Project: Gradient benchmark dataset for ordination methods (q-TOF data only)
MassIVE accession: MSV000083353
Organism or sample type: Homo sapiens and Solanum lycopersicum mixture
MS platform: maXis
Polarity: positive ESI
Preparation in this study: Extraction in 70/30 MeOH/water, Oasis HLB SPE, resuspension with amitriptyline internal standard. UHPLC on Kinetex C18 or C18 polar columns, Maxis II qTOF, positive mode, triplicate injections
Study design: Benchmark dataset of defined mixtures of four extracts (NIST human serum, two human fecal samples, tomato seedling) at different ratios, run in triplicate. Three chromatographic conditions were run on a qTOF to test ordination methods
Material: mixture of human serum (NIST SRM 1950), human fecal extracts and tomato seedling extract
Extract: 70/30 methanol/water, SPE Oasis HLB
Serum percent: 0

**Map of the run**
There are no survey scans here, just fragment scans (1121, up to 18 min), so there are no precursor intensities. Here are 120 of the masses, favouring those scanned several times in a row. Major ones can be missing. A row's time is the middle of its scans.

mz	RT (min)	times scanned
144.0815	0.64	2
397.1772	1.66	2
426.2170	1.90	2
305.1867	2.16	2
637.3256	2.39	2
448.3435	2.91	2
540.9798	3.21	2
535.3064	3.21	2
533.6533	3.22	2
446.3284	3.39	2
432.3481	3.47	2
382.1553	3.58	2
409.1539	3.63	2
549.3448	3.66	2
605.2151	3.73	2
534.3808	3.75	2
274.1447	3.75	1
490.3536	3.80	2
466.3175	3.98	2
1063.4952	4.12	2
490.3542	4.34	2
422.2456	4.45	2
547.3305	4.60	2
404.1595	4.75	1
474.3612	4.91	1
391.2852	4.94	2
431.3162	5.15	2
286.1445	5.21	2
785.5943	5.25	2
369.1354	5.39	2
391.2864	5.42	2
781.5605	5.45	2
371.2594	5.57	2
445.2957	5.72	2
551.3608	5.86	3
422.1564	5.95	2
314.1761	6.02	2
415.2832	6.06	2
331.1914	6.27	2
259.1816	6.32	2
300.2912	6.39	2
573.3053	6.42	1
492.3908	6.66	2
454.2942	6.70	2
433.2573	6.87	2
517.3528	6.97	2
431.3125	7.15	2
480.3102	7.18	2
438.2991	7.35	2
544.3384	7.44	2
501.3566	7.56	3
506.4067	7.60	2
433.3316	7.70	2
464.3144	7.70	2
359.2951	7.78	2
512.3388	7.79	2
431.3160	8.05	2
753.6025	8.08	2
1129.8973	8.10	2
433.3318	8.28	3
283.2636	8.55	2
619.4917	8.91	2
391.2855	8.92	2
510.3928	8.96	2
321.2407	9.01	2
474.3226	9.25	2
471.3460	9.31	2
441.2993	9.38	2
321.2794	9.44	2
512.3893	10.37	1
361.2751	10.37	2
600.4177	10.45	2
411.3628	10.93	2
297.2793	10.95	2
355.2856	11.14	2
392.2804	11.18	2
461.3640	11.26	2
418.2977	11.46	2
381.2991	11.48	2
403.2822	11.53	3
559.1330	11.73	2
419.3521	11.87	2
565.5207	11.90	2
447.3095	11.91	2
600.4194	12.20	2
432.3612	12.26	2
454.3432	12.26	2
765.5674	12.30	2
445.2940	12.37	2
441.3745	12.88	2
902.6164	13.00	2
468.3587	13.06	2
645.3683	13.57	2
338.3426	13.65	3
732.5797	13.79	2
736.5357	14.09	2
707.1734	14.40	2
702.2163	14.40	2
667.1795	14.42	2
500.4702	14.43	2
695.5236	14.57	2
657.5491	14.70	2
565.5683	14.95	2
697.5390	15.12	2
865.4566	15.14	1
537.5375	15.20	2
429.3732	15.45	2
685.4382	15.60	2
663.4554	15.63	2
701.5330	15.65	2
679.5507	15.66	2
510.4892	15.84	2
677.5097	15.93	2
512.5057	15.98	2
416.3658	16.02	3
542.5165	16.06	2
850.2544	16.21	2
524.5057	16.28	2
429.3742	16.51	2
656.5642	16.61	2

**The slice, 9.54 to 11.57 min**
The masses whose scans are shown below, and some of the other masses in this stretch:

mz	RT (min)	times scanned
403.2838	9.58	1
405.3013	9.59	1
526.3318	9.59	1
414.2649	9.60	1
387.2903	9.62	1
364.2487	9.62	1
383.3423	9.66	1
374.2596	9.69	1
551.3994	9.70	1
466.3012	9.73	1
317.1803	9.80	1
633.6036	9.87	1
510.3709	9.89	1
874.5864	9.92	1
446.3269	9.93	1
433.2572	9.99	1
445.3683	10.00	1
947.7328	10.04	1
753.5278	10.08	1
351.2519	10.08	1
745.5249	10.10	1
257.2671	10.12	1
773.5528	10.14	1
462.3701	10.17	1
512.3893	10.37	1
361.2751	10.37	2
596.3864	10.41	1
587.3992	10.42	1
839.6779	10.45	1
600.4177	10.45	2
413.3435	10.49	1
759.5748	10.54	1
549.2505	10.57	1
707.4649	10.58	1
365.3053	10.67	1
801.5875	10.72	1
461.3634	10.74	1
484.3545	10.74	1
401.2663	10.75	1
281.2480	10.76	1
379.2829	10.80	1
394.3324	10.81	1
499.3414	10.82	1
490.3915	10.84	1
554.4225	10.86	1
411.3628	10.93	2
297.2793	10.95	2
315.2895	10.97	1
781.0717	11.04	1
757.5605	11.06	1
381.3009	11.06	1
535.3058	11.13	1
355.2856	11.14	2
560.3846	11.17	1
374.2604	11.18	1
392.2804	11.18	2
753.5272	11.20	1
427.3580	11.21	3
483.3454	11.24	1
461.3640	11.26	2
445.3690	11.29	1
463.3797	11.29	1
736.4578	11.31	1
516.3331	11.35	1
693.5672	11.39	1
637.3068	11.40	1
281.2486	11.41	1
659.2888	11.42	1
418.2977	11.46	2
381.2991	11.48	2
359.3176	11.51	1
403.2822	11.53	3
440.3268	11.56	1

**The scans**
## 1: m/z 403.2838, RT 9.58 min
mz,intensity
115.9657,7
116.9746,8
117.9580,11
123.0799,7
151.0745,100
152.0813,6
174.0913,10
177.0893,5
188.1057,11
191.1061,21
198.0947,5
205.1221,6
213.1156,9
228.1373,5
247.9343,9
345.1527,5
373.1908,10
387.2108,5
Best ion formula, uncertain: C25H39O4+. This scan alone may not settle the call.

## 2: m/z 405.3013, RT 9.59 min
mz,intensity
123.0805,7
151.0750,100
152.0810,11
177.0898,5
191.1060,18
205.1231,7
Best ion formula, uncertain: C25H41O4+. This ion alone may not settle the call. Confidence 0.56.
Peak formulas, by exact mass:
  123.0805 C8H11O+
  151.0750 C9H11O2+
  191.1060 C12H15O2+
  205.1231 C13H17O2+

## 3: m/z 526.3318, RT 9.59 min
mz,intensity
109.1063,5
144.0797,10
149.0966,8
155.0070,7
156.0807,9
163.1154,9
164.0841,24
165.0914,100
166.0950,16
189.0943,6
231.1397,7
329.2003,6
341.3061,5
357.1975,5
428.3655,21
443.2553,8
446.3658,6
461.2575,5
By mass alone: 156.0807 C11H10N+, 149.0966 C10H13O+.

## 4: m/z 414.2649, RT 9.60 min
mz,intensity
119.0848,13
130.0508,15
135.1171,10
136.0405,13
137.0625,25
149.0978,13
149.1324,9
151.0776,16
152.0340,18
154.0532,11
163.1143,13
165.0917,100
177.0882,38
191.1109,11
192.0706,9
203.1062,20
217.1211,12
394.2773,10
C25H36NO4+; most likely C25H35NO4 as [M+H]+. No structure assigned. Confidence 0.78.
Chance of each structure for C25H35NO4 [M+H]+:
  C=C1CCCC2(C)CC3OC(=O)C(CNCCc4ccc(OC)c(OC)c4)C3CC12 0.40
  COc1ccc(CCNCC2C(=O)OC3CC4(C)CCCC(C)C4=CC32)cc1OC 0.14
  COc1ccc(CCNCC2C(=O)OC3CC4(C)CCCC(C)=C4CC32)cc1OC 0.04
  not listed 0.42
Peak formulas, by exact mass:
  119.0848 C9H11+
  130.0508 C5H8NO3+
  135.1171 C10H15+
  149.1324 C11H17+
  152.0340 C7H6NO3+
  165.0917 C10H13O2+
  203.1062 C13H15O2+

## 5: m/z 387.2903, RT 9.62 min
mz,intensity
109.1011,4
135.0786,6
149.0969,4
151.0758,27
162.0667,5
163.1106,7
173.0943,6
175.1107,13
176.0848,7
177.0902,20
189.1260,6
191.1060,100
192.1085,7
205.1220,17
Best ion formula, uncertain: C25H39O3+. This scan alone may not settle the call. Confidence 0.76.
Chance of each structure:
  11'-Carboxy-gamma-chromanol, Cc1c(O)cc2c(c1C)OC(C)(CCCC(C)CCCC(C)CCC(=O)O)CC2 as [M+H-H2O]+ 0.08
  CCCCCCCC=CCC1(C)CCc2c(C)c(OC(C)=O)c(C)c(C)c2O1 as [M+H]+ 0.07
  CC(=O)C(C)CCCC(C)=CCCC1(C)CCc2c(C)c(O)c(C)c(C)c2O1 as [M+H]+ 0.04
  not listed 0.81
Peak formulas, by exact mass:
  109.1011 C8H13+
  149.0969 C10H13O+
  151.0758 C9H11O2+
  191.1060 C12H15O2+ (loss of C13H24O)
  205.1220 C13H17O2+ (loss of C12H22O)

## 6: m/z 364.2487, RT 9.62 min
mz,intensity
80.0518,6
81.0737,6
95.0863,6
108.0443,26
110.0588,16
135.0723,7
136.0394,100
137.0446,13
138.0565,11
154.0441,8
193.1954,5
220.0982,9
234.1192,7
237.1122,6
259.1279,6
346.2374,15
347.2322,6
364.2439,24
C21H34NO4+; most likely C21H33NO4 as [M+H]+. No structure assigned. Confidence 0.79.
Chance of each structure for C21H33NO4 [M+H]+:
  2-hydroxy-5-(tetradecanoylamino)benzoic acid, CCCCCCCCCCCCCC(=O)Nc1ccc(O)c(C(=O)O)c1 0.15
  not listed 0.85
Peak formulas, by exact mass:
  95.0863 C7H11+
  108.0443 C6H6NO+
  136.0394 C7H6NO2+
  193.1954 C14H25+ (loss of C7H9NO4)
  220.0982 C12H14NO3+ (loss of C9H20O)
  237.1122 C13H17O4+ (loss of C8H17N)
  346.2374 C21H32NO3+ (loss of H2O)

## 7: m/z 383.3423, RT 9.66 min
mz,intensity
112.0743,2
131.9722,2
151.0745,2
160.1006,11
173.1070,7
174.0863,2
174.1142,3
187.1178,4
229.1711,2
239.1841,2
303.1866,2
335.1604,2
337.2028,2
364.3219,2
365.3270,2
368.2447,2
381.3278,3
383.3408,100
By mass alone: 173.1070 C11H13N2+.

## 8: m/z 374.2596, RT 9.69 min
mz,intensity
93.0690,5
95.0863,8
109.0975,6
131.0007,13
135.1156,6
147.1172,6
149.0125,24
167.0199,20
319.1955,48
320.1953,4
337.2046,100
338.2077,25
By mass alone: 147.1172 C11H15+, 95.0863 C7H11+.

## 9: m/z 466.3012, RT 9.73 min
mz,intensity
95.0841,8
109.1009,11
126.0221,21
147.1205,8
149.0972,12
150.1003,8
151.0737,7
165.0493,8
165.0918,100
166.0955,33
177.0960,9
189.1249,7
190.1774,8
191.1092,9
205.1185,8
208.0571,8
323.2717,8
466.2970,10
[M+H-H2O]+ of C26H45NO5S; a weak lead is Taurolithocholic acid, CC(CCC(=O)NCCS(=O)(=O)O)C1CCC2C3CCC4CC(O)CCC4(C)C3CCC12C or something close to it. This scan alone may not settle the call. Confidence 0.60.
Chance of each structure for C26H45NO5S [M+H-H2O]+:
  Taurolithocholic acid, CC(CCC(=O)NCCS(=O)(=O)O)C1CCC2C3CCC4CC(O)CCC4(C)C3CCC12C 0.20
  not listed 0.80
Peak formulas, by exact mass:
  109.1009 C8H13+
  126.0221 C2H8NO3S+
  147.1205 C8H19S+
  165.0918 C10H13O2+
  191.1092 C9H19O2S+
  466.2970 precursor

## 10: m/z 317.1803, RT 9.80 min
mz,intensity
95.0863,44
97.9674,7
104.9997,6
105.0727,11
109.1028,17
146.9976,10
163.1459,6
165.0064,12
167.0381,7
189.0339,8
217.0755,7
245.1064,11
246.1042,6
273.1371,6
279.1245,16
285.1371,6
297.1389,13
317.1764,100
By mass alone: 95.0863 C7H11+.

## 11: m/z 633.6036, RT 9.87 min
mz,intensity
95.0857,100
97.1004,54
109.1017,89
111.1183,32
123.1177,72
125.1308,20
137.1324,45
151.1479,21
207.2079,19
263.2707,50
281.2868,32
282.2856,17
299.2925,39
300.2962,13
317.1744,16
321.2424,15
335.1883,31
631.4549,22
By mass alone: 151.1479 C11H19+, 137.1324 C10H17+, 123.1177 C9H15+, 109.1017 C8H13+, 97.1004 C7H13+, 95.0857 C7H11+.

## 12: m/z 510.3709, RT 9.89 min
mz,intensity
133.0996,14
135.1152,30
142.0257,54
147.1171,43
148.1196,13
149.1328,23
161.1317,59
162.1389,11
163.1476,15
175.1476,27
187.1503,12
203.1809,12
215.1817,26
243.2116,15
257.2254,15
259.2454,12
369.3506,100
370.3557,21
[M+H]+ of C29H52NO4P; best candidate, uncertain: CC(C)CCCC(C)C1CCC2C3CC=C4CC(OP(=O)(O)OCCN)CCC4(C)C3CCC12C. Confidence 0.56.
Chance of each structure for C29H52NO4P [M+H]+:
  CC(C)CCCC(C)C1CCC2C3CC=C4CC(OP(=O)(O)OCCN)CCC4(C)C3CCC12C 0.56
  CC(C)CCCC(C)C1CCC2C3CC=C4CC(NCCOP(=O)(O)O)CCC4(C)C3CCC12C (in silico) 0.04
  not listed 0.40
Peak formulas, by exact mass:
  142.0257 C2H9NO4P+
  147.1171 C11H15+
  149.1328 C11H17+
  161.1317 C12H17+
  163.1476 C12H19+
  175.1476 C13H19+
  243.2116 C18H27+
  257.2254 C19H29+
  369.3506 C27H45+ (loss of C2H8NO4P)

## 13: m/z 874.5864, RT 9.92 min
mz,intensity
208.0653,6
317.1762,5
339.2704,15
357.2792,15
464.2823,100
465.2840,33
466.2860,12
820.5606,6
C50H84NO9S+; most likely C50H83NO9S as [M+H]+. No structure assigned. Confidence 0.87.
Chance of each structure for C50H83NO9S [M+H]+:
  CC(CCC(=O)OC1CCC2(C)C(CCC3C2CC(O)C2(C)C(C(C)CCC(=O)NCCS(=O)(=O)O)CCC32)C1)C1CCC2C3C(O)CC4CC(O)CCC4(C)C3CCC12C 0.21
  CC(CCC(=O)OC1CCC2(C)C(C1)CC(O)C1C2CCC2(C)C(C(C)CCC(=O)NCCS(=O)(=O)O)CCC12)C1CCC2C3C(O)CC4CC(O)CCC4(C)C3CCC12C 0.15
  CC(CCC(=O)OC1CCC2(C)C(CCC3C2CC(O)C2(C)C(C(C)CCC(=O)NCCS(=O)(=O)O)CCC32)C1)C1CCC2C3CCC4CC(O)CCC4(C)C3CC(O)C12C (in silico) 0.04
  CC(CCC(=O)OC1CC2CC(O)CCC2(C)C2CCC3(C)C(C(C)CCC(=O)NCCS(=O)(=O)O)CCC3C12)C1CCC2C3C(O)CC4CC(O)CCC4(C)C3CCC12C 0.03
  not listed 0.57
Peak formulas, by exact mass:
  317.1762 C19H25O4+
  357.2792 C24H37O2+

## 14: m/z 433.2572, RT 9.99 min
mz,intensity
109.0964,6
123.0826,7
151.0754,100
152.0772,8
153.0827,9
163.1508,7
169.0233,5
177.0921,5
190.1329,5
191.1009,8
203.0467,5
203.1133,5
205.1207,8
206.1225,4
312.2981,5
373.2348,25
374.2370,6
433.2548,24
Best ion formula, uncertain: C23H38NaO6+. This scan alone may not settle the call. Confidence 0.78.
Peak formulas, by exact mass:
  151.0754 C9H11O2+
  177.0921 C11H13O2+
  205.1207 C11H18NaO2+
  373.2348 C21H34NaO4+ (loss of C2H4O2)
  433.2548 precursor

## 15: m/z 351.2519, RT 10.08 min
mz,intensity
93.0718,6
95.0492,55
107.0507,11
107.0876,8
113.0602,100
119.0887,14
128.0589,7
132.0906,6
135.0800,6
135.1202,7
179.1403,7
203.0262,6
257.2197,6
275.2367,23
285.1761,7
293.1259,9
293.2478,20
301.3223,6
Best ion formula, uncertain: C19H36NaO4+. This ion alone may not settle the call. Confidence 0.58.
Peak formulas, by exact mass:
  95.0492 C6H7O+
  113.0602 C6H9O2+
  135.0800 C9H11O+
  179.1403 C10H20NaO+ (loss of C9H16O3)
  275.2367 C19H31O+
  293.2478 C19H33O2+

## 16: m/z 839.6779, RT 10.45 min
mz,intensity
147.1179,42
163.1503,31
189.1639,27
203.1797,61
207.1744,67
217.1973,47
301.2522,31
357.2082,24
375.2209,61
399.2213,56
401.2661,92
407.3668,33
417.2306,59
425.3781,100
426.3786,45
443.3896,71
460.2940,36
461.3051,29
No annotation.

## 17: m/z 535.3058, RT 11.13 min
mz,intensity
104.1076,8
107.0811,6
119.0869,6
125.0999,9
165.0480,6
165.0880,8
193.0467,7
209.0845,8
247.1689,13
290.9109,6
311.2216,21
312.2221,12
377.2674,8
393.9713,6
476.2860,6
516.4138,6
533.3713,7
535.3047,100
By mass alone: 107.0811 C3H11N2O2+, 104.1076 C5H14NO+. Often a marker: 104.1076 (choline); isomers are possible.

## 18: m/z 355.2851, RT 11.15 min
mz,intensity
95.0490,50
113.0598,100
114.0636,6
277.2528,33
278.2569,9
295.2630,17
C21H39O4+; most likely C21H38O4 as [M+H]+. No structure assigned. Confidence 0.96.
Chance of each structure for C21H38O4 [M+H]+:
  Persenone B, CCCCCCCCCCCCCC=CC(=O)CC(O)COC(C)=O 0.38
  [(2R,3R,4R)-2-methyl-5-oxo-4-tetradecyloxolan-3-yl] acetate, CCCCCCCCCCCCCCC1C(=O)OC(C)C1OC(C)=O 0.04
  7-(2-hydroxytetradecyl)-2,6-dioxabicyclo[3.3.1]nonan-3-one, CCCCCCCCCCCCC(O)CC1CC2CC(CC(=O)O2)O1 0.03
  not listed 0.55
Peak formulas, by exact mass:
  95.0490 C6H7O+
  113.0598 C6H9O2+
  277.2528 C19H33O+ (loss of C2H6O3)
  295.2630 C19H35O2+ (loss of C2H4O2)

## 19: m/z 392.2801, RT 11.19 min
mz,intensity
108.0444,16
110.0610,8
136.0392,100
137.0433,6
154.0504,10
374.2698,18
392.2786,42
Ion formula C23H38NO4+; adduct and structure open. Confidence 1.00.
Peak formulas, by exact mass:
  108.0444 C6H6NO+
  110.0610 C6H8NO+
  136.0392 C7H6NO2+
  154.0504 C7H8NO3+
  374.2698 C23H36NO3+ (loss of H2O)
  392.2786 precursor

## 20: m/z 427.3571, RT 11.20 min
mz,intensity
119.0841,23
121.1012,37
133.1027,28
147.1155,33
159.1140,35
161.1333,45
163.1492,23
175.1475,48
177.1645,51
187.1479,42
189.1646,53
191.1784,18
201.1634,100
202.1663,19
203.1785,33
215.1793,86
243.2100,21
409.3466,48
Ion formula C29H47O2+; adduct and structure open. Confidence 1.00.
Peak formulas, by exact mass:
  121.1012 C9H13+
  161.1333 C12H17+
  163.1492 C12H19+
  175.1475 C13H19+
  177.1645 C13H21+
  187.1479 C14H19+
  189.1646 C14H21+
  201.1634 C15H21+
  215.1793 C16H23+
  243.2100 C18H27+ (loss of C11H20O2)
  409.3466 C29H45O+ (loss of H2O)

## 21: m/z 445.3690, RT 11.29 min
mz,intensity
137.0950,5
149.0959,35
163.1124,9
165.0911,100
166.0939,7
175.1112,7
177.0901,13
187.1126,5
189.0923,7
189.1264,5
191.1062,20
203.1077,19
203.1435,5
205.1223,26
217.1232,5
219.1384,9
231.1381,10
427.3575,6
Ion formula C29H49O3+; adduct and structure open. Confidence 1.00. Class: Prenol lipids.
Peak formulas, by exact mass:
  149.0959 C10H13O+
  163.1124 C11H15O+
  165.0911 C10H13O2+
  175.1112 C12H15O+
  187.1126 C13H15O+
  191.1062 C12H15O2+
  203.1077 C13H15O2+
  203.1435 C14H19O+
  205.1223 C13H17O2+
  217.1232 C14H17O2+
  219.1384 C14H19O2+
  231.1381 C15H19O2+
  427.3575 C29H47O2+ (loss of H2O)

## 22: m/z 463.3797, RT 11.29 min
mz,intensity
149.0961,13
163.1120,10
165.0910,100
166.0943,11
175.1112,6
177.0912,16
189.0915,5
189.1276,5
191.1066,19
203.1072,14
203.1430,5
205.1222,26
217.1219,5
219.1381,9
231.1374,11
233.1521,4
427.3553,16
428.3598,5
C29H51O4+; most likely C29H50O4 as [M+H]+. No structure assigned. Confidence 0.98.
Chance of each structure for C29H50O4 [M+H]+:
  Cc1c(C)c2c(c(C)c1O)CCC(C)(CCCC(C)CCCC(C)(O)CCCC(C)(C)O)O2 0.22
  Cc1c(C)c2c(c(C)c1O)CCC(C)(CCCC(C)CC(O)CC(C)CCCC(C)(C)O)O2 0.05
  CC1=C(C)C(=O)C(CCC(C)(O)CCCC(C)CCCC(C)CCCC(C)CO)=C(C)C1=O 0.04
  not listed 0.69
Peak formulas, by exact mass:
  149.0961 C10H13O+
  163.1120 C11H15O+
  165.0910 C10H13O2+
  175.1112 C12H15O+
  177.0912 C11H13O2+
  189.0915 C12H13O2+
  189.1276 C13H17O+
  191.1066 C12H15O2+
  203.1072 C13H15O2+
  203.1430 C14H19O+
  205.1222 C13H17O2+
  217.1219 C14H17O2+
  219.1381 C14H19O2+
  231.1374 C15H19O2+
  427.3553 C29H47O2+ (loss of 2 H2O)

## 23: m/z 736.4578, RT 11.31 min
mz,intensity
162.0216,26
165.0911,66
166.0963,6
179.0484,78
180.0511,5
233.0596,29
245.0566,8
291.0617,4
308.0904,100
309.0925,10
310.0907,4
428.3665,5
C39H66N3O8S+; most likely C39H65N3O8S as [M+H]+. No structure assigned. Confidence 0.90.
Peak formulas, by exact mass:
  162.0216 C5H8NO3S+
  165.0911 C10H13O2+
  245.0566 C12H9N2O4+
  291.0617 C13H11N2O6+
  310.0907 C18H16NO2S+
  428.3665 C24H50N3OS+

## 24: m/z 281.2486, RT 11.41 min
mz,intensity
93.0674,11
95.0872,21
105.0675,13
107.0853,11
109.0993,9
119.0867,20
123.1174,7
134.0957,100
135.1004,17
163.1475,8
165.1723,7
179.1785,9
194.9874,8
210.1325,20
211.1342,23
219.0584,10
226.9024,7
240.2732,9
Best ion formula, uncertain: C18H33O2+. Much of the strong signal is not assigned to this ion.

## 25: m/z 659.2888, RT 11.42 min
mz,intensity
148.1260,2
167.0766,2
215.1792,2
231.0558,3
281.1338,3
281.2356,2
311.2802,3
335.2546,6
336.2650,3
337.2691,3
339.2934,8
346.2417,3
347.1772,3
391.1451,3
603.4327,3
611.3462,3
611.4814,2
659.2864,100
Best ion formula, uncertain: C37H40N4NaO6+. This scan alone may not settle the call.

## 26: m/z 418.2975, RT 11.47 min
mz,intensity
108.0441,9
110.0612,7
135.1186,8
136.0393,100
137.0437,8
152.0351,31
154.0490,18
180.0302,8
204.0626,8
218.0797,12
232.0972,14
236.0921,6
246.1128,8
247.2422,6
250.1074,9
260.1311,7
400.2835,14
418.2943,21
C25H40NO4+; most likely C25H39NO4 as [M+H]+. No structure assigned. Confidence 0.99. Class: Benzene and substituted derivatives.
Peak formulas, by exact mass:
  108.0441 C6H6NO+
  136.0393 C7H6NO2+
  152.0351 C7H6NO3+
  154.0490 C7H8NO3+
  180.0302 C8H6NO4+
  232.0972 C13H14NO3+ (loss of C12H26O)
  236.0921 C12H14NO4+ (loss of C13H26)
  246.1128 C14H16NO3+ (loss of C11H24O)
  247.2422 C18H31+ (loss of C7H9NO4)
  250.1074 C13H16NO4+ (loss of C12H24)
  400.2835 C25H38NO3+ (loss of H2O)
  418.2943 precursor

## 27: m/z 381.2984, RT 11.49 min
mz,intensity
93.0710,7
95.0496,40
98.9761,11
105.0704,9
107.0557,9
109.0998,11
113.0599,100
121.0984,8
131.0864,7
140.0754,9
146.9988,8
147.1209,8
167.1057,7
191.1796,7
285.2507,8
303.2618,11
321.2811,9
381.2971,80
Best ion formula, uncertain: C21H42NaO4+. Confidence 0.66.
Peak formulas, by exact mass:
  95.0496 C6H7O+
  105.0704 C8H9+
  113.0599 C6H9O2+
  131.0864 C10H11+
  191.1796 C14H23+
  381.2971 precursor

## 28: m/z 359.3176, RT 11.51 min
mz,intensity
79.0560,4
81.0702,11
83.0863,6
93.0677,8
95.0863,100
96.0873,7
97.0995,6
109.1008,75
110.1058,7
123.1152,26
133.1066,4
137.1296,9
Best ion formula, uncertain: C21H43O4+. This ion alone may not settle the call. Confidence 0.87.
Peak formulas, by exact mass:
  81.0702 C6H9+
  83.0863 C6H11+
  95.0863 C7H11+
  109.1008 C8H13+

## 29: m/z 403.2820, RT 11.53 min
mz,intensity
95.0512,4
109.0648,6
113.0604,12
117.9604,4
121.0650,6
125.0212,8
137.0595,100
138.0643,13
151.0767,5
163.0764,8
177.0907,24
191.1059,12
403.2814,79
By mass alone: 121.0650 C8H9O+, 113.0604 C6H9O2+.

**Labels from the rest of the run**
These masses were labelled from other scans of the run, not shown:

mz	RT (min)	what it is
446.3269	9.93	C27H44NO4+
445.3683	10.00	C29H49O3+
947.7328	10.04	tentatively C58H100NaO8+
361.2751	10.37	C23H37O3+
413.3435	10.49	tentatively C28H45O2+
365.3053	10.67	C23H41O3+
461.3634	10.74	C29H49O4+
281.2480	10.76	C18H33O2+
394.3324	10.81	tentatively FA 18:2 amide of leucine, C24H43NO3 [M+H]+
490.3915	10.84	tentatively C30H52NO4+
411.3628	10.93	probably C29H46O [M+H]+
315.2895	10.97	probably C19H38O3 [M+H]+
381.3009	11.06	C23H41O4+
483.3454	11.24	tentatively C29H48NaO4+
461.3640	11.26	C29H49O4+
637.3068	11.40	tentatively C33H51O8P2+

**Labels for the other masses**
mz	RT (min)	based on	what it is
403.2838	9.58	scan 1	tentatively C25H39O4+
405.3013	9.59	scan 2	tentatively C25H41O4+
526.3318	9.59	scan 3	not assigned
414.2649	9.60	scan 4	probably C25H35NO4 [M+H]+
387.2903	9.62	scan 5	tentatively C25H39O3+
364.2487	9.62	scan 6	probably C21H33NO4 [M+H]+
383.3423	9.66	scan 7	not assigned
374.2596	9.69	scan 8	not assigned
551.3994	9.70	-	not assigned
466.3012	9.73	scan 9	tentatively Taurolithocholic acid or an isomer, C26H45NO5S [M+H-H2O]+
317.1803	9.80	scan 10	not assigned
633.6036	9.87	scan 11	not assigned
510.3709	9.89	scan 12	tentatively CC(C)CCCC(C)C1CCC2C3CC=C4CC(OP(=O)(O)OCCN)CCC4(C)C3CCC12C, C29H52NO4P [M+H]+
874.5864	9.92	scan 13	probably C50H83NO9S [M+H]+
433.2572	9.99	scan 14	tentatively C23H38NaO6+
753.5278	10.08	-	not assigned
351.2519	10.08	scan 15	tentatively C19H36NaO4+
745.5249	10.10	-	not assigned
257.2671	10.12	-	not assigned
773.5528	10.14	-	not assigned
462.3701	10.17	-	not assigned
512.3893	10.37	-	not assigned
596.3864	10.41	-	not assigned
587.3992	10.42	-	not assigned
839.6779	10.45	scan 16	not assigned
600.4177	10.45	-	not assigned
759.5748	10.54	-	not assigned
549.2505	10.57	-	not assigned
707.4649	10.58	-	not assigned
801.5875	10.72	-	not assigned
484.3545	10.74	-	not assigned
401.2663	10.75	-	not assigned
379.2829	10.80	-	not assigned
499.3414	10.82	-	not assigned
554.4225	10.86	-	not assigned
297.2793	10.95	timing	probably [M+H-H2O]+ of the molecule that gives 315.2895 (C19H38O3)
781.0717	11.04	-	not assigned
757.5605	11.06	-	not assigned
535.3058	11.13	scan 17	not assigned
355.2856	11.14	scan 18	probably C21H38O4 [M+H]+
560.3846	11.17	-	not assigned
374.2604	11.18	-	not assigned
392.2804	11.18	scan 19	C23H38NO4+
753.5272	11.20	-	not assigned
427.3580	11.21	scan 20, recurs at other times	C29H47O2+ (perhaps background, or a peak's tail)
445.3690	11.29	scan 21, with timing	probably [M+H-H2O]+ of the molecule that gives 463.3797 (C29H50O4)
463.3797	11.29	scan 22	probably C29H50O4 [M+H]+
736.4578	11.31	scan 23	probably C39H65N3O8S [M+H]+
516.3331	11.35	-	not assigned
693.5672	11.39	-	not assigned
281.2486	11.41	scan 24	tentatively C18H33O2+ (the spectrum may be mixed)
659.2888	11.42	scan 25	tentatively C37H40N4NaO6+
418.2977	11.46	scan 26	probably C25H39NO4 [M+H]+
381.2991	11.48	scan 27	tentatively C21H42NaO4+
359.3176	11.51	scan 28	tentatively C21H43O4+
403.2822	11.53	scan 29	not assigned
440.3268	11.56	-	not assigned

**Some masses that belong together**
- At 10.97 min, 2 masses probably come from one molecule, C19H38O3: 315.2895 [M+H]+ and 297.2793 [M+H-H2O]+.
- At 11.29 min, 2 masses probably come from one molecule, C29H50O4: 463.3797 [M+H]+ and 445.3690 [M+H-H2O]+.